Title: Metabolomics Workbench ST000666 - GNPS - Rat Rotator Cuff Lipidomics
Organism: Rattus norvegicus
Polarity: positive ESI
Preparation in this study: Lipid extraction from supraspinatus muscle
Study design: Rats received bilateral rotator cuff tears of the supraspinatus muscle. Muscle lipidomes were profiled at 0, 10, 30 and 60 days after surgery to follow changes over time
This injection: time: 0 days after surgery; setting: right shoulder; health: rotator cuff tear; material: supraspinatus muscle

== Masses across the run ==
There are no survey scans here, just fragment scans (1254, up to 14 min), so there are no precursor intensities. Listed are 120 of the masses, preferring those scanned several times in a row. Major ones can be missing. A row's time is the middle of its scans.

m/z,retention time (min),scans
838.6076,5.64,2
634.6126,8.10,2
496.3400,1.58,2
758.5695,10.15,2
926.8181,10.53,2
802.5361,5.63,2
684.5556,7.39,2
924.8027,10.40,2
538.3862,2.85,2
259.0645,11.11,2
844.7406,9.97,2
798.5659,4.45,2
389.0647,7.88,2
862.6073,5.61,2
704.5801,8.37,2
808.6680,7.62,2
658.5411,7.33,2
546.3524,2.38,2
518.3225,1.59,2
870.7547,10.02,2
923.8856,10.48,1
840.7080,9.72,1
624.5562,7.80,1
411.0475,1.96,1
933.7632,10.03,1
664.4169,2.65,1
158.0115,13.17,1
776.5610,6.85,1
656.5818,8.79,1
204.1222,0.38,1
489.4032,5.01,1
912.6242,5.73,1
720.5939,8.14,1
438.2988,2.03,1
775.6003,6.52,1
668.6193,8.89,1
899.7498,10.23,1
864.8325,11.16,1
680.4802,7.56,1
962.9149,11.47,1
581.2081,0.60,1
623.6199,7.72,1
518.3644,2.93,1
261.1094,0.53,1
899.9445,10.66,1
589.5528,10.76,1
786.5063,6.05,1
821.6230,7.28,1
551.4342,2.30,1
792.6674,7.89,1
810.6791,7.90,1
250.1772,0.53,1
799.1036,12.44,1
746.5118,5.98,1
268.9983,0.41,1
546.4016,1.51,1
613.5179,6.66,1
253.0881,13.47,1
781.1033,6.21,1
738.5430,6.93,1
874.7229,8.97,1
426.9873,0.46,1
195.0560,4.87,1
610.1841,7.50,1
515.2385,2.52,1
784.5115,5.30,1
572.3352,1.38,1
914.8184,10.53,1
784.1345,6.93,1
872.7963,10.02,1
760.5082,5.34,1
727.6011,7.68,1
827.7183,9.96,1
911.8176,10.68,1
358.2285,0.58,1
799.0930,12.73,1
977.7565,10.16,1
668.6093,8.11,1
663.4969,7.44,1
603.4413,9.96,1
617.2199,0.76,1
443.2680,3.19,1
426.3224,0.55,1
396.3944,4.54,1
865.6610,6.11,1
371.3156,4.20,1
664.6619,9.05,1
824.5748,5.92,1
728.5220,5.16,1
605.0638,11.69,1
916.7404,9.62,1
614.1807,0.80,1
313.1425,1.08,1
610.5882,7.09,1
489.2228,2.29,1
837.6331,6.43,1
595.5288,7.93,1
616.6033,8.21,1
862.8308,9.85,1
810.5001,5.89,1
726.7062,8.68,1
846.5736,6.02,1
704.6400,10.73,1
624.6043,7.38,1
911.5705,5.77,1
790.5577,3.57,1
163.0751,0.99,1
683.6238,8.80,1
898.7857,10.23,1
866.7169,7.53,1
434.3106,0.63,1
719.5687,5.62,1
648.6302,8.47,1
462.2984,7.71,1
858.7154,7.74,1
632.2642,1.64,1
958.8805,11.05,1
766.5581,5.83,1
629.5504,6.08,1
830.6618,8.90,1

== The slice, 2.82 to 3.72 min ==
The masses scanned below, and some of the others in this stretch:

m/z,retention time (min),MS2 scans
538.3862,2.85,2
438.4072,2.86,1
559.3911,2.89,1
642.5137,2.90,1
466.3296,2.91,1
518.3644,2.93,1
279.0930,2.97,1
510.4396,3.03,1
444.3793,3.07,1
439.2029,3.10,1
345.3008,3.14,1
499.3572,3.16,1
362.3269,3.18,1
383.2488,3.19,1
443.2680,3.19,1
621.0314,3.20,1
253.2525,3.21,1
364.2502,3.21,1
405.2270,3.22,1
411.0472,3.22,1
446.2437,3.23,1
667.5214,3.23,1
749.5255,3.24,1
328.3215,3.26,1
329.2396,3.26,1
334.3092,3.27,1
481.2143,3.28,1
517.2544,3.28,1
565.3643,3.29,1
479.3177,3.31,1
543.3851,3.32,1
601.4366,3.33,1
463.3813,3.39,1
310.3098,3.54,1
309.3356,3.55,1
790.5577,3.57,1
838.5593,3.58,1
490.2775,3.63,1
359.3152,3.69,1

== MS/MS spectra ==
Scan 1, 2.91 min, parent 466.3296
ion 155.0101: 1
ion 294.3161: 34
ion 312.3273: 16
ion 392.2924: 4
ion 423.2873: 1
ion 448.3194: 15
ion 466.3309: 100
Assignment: Ion C23H49NO6P+, likely [M+H]+ of C23H48NO6P; structure open. Estimated probability 0.98. Likely class: Glycerophospholipids.

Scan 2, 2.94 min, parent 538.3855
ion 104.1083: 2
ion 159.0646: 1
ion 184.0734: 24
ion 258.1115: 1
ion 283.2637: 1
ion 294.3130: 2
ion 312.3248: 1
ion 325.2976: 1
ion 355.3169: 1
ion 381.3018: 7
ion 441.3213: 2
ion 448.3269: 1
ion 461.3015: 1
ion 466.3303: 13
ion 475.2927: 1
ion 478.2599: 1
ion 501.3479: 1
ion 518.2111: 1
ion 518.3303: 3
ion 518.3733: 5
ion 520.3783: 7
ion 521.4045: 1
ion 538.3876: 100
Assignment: lysophosphatidylcholine; LPC 19:0; C27H56NO7P; [M+H]+.

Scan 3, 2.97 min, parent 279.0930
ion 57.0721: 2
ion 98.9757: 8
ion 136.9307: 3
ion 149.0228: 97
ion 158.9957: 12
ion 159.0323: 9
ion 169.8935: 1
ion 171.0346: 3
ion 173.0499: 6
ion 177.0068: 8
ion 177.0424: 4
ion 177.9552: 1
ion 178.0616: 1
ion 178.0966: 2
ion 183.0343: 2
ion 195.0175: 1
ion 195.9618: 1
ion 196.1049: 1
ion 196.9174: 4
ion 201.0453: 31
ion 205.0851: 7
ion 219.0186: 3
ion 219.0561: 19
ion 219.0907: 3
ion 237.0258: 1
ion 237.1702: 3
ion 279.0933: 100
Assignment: Losses from the precursor: C6H6 to 201.0453. Composition C18H16OP+; not identified further.

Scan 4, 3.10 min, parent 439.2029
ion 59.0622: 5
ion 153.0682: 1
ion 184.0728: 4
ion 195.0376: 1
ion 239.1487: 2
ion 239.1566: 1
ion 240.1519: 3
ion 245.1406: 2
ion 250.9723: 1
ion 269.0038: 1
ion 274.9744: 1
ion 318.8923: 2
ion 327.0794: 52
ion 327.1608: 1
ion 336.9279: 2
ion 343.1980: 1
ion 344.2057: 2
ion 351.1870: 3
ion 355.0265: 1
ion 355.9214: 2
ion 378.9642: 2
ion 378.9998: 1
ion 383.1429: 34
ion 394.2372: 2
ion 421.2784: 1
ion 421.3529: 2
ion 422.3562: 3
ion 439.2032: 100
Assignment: Ion C26H32O4P+, likely [M+H]+ of C26H31O4P; structure open. Estimated probability 0.93.
Ranked candidates for C26H31O4P [M+H]+: 0.40 bis(2-tert-butylphenyl) phenyl phosphate, CC(C)(C)c1ccccc1OP(=O)(Oc1ccccc1)Oc1ccccc1C(C)(C)C | 0.17 bis(4-tert-butylphenyl) phenyl phosphate, CC(C)(C)c1ccc(OP(=O)(Oc2ccccc2)Oc2ccc(C(C)(C)C)cc2)cc1 | 0.03 (2,4-ditert-butylphenyl) diphenyl phosphate, CC(C)(C)c1ccc(OP(=O)(Oc2ccccc2)Oc2ccccc2)c(C(C)(C)C)c1 | 0.03 (2,3-ditert-butylphenyl) diphenyl phosphate, CC(C)(C)c1cccc(OP(=O)(Oc2ccccc2)Oc2ccccc2)c1C(C)(C)C | 0.37 something else

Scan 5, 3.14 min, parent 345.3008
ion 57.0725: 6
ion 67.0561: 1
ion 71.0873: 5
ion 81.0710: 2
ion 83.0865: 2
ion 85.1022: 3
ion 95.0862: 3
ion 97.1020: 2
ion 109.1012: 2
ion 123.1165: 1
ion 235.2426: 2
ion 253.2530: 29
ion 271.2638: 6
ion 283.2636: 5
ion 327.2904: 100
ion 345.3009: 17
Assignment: Composition C20H41O4+; not identified further. Estimated probability 1.00.

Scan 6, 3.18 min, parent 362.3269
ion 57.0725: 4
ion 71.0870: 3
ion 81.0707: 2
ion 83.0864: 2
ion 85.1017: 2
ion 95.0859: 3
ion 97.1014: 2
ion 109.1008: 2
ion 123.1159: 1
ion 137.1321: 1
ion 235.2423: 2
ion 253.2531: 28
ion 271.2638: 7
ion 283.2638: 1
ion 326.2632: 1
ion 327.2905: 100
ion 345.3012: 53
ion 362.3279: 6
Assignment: Losses from the precursor: NH3 to 345.3012, H2O + NH3 to 327.2905. Probably MG 17:0, C20H40O4, as [M+NH4]+. Estimated probability 0.83.

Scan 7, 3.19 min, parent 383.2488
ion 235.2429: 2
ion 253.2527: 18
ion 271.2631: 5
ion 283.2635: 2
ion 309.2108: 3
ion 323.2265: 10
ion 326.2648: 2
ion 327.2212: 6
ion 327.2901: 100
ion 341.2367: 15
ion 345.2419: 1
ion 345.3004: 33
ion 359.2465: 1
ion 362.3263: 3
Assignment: Losses from the precursor: C2H2O to 341.2367, C2H4O2 to 323.2265. Formula: undetermined. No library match.

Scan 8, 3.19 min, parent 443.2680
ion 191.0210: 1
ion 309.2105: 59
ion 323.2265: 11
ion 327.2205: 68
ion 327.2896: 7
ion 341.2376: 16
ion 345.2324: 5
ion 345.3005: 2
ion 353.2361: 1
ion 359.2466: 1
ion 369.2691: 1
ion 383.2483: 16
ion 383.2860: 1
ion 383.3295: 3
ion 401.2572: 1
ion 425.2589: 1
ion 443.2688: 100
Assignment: Losses from the precursor: C2H4O2 to 383.2483. Ranked ion formulas (unconfirmed): C20H45O6P2+ 0.49. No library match.

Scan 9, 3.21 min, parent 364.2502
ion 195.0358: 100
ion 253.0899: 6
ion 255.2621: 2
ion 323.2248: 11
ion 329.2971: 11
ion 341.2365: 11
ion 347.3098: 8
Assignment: Ranked ion formulas (unconfirmed): C18H38NO4S+ 0.20. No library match.

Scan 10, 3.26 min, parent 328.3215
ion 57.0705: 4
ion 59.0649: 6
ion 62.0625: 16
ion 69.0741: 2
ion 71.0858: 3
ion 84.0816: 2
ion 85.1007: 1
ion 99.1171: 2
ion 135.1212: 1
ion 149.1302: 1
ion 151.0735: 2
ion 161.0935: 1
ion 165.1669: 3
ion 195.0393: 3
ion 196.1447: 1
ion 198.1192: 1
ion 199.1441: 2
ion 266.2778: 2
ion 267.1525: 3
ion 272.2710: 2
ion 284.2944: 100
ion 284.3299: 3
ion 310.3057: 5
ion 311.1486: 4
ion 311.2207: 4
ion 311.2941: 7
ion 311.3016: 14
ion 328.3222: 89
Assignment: Ion C20H42NO2+, likely [M+H]+ of C20H41NO2; structure open. Estimated probability 0.77.
Ranked candidates for C20H41NO2 [M+H]+: 0.15 N-(1-hydroxyethyl)octadecanamide, CCCCCCCCCCCCCCCCCC(=O)NC(C)O | 0.85 something else

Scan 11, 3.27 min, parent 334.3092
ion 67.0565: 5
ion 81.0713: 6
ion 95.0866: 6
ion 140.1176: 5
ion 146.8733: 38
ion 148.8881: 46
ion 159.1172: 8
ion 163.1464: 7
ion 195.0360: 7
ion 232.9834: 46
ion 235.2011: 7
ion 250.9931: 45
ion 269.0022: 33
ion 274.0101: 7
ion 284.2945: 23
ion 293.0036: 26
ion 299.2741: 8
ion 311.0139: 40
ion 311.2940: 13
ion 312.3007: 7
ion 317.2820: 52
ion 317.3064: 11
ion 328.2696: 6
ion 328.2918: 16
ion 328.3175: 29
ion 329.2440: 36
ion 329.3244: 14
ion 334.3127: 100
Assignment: Losses from the precursor: NH3 to 317.2820. Tentative composition C22H40NO+. Much of the strong signal is not assigned to this ion.

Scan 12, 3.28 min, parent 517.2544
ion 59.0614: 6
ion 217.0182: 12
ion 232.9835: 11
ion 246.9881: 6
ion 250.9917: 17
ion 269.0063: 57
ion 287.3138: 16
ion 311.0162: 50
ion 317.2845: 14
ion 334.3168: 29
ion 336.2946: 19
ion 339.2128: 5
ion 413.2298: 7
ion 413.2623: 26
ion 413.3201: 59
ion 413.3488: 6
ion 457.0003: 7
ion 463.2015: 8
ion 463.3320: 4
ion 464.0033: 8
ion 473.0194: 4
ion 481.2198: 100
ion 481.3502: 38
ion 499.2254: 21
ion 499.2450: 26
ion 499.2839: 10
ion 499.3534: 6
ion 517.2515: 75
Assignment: Losses from the precursor: H2O to 499.2450. Fragments with one fitting formula: 59.0614 C2H7N2+. Formula: undetermined. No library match.

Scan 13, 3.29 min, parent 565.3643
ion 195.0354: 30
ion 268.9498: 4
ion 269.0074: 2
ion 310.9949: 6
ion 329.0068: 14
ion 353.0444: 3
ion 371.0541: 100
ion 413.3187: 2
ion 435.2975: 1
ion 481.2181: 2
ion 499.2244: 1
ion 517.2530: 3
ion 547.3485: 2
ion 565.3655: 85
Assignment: Tentative composition C29H54N2NaO5S+. Another ion of the same compound would help confirm this.

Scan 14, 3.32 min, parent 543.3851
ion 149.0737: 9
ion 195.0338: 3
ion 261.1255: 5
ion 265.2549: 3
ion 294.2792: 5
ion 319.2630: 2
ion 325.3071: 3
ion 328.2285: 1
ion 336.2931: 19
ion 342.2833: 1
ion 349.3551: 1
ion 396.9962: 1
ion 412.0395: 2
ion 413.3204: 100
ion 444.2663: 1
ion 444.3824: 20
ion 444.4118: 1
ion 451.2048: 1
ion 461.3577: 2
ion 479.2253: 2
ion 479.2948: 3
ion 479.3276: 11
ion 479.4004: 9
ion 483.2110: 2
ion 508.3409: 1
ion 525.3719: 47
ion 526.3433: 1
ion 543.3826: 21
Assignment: Losses from the precursor: H2O to 525.3719. Tentative composition C29H55N2O5S+. Estimated probability 0.61.
Ranked candidates for C29H54N2O5S [M+H]+: 0.15 CCCCCCCCC=CCCCCCCCC(=O)SCCNC(=O)CCNC(=O)C(O)C(C)(C)CO (in silico) | 0.85 something else

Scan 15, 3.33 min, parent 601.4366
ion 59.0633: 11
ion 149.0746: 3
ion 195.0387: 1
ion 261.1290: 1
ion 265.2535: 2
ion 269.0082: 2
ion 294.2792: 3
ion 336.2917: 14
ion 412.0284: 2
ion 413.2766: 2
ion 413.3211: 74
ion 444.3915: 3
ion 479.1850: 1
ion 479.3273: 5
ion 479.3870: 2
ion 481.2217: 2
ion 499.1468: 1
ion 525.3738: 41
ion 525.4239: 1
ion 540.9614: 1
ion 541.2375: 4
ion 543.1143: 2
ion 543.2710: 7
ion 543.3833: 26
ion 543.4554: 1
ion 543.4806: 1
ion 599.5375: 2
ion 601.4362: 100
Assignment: Ranked ion formulas (unconfirmed): C39H57N2O3+ 0.17. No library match.

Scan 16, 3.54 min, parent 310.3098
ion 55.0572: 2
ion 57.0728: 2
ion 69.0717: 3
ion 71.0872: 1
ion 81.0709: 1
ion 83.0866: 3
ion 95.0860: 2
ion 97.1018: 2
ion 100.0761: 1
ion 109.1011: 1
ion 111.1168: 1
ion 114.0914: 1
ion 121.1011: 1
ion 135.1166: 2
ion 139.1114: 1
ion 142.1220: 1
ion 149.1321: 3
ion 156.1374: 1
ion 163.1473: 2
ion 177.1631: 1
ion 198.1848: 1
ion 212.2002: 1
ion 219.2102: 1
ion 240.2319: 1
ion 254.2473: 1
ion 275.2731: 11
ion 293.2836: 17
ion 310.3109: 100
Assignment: Composition C20H40NO+; not identified further. Estimated probability 0.99.

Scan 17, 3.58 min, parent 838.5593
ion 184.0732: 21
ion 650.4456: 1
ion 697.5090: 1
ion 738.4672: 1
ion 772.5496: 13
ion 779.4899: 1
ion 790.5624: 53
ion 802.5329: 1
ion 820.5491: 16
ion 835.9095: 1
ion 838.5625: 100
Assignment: Losses from the precursor: H2O to 820.5491. Tentative composition C46H81NO10P+.

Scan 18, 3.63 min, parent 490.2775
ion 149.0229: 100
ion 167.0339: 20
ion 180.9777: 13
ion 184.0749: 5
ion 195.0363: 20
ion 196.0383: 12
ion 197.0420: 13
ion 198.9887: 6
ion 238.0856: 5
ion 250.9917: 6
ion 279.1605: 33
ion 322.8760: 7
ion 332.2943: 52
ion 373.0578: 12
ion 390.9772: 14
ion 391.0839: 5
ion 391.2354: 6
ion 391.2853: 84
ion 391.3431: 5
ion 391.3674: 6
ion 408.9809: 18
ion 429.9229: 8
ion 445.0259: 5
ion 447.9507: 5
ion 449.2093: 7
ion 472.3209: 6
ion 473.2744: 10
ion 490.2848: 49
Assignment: Tentative composition C25H41NNaO7+. Estimated probability 0.52.
Ranked candidates for C25H41NO7 [M+Na]+: 0.15 CCC(C)CC(C)CCC1CCCC(c2c(O)c(C3C(O)C(O)C(O)C3O)cn(C)c2=O)O1 | 0.85 something else

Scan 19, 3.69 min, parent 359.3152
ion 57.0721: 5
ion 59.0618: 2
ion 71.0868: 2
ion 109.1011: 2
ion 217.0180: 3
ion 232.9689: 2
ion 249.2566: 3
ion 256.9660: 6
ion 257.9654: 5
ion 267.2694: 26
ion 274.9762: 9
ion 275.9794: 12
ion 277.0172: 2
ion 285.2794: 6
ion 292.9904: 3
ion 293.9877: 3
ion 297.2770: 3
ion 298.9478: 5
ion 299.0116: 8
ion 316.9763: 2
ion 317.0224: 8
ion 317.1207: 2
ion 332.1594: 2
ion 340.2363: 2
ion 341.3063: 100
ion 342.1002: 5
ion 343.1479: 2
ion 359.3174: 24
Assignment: Tentative composition C21H43O4+. Estimated probability 0.59.

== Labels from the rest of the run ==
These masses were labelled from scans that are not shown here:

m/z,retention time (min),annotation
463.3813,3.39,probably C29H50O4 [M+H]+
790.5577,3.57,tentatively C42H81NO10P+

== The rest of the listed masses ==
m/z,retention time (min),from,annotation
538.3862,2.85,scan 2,"LPC 19:0, C27H56NO7P [M+H]+"
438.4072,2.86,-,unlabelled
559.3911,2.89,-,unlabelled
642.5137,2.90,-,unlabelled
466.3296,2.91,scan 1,probably C23H48NO6P [M+H]+
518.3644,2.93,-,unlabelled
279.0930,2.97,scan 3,probably C18H16OP+
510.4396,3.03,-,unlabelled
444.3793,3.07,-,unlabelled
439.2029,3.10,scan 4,probably C26H31O4P [M+H]+
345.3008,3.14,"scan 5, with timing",probably [M+H]+ of the molecule that gives 362.3269 (likely MG 17:0)
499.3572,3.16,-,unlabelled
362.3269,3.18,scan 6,"likely MG 17:0, C20H40O4 [M+NH4]+"
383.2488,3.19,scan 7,unlabelled
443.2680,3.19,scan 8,unlabelled
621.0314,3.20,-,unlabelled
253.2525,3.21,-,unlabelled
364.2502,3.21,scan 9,unlabelled
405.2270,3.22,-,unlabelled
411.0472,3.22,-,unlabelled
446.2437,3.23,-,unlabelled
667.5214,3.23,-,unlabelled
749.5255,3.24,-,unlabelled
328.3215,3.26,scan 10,probably C20H41NO2 [M+H]+
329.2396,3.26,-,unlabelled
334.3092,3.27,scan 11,tentatively C22H40NO+ (the spectrum may be mixed)
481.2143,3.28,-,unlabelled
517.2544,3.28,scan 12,unlabelled
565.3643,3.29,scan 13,tentatively C29H54N2NaO5S+
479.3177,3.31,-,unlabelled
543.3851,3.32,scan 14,tentatively C29H55N2O5S+
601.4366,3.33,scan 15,unlabelled
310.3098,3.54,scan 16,C20H40NO+
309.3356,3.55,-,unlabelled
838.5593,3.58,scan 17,tentatively C46H81NO10P+
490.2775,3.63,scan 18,tentatively C25H41NNaO7+
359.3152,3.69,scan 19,tentatively C21H43O4+

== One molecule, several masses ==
- At 3.18 min, 2 masses probably come from one molecule, likely MG 17:0 (C20H40O4): 362.3269 [M+NH4]+ and 345.3008 [M+H]+.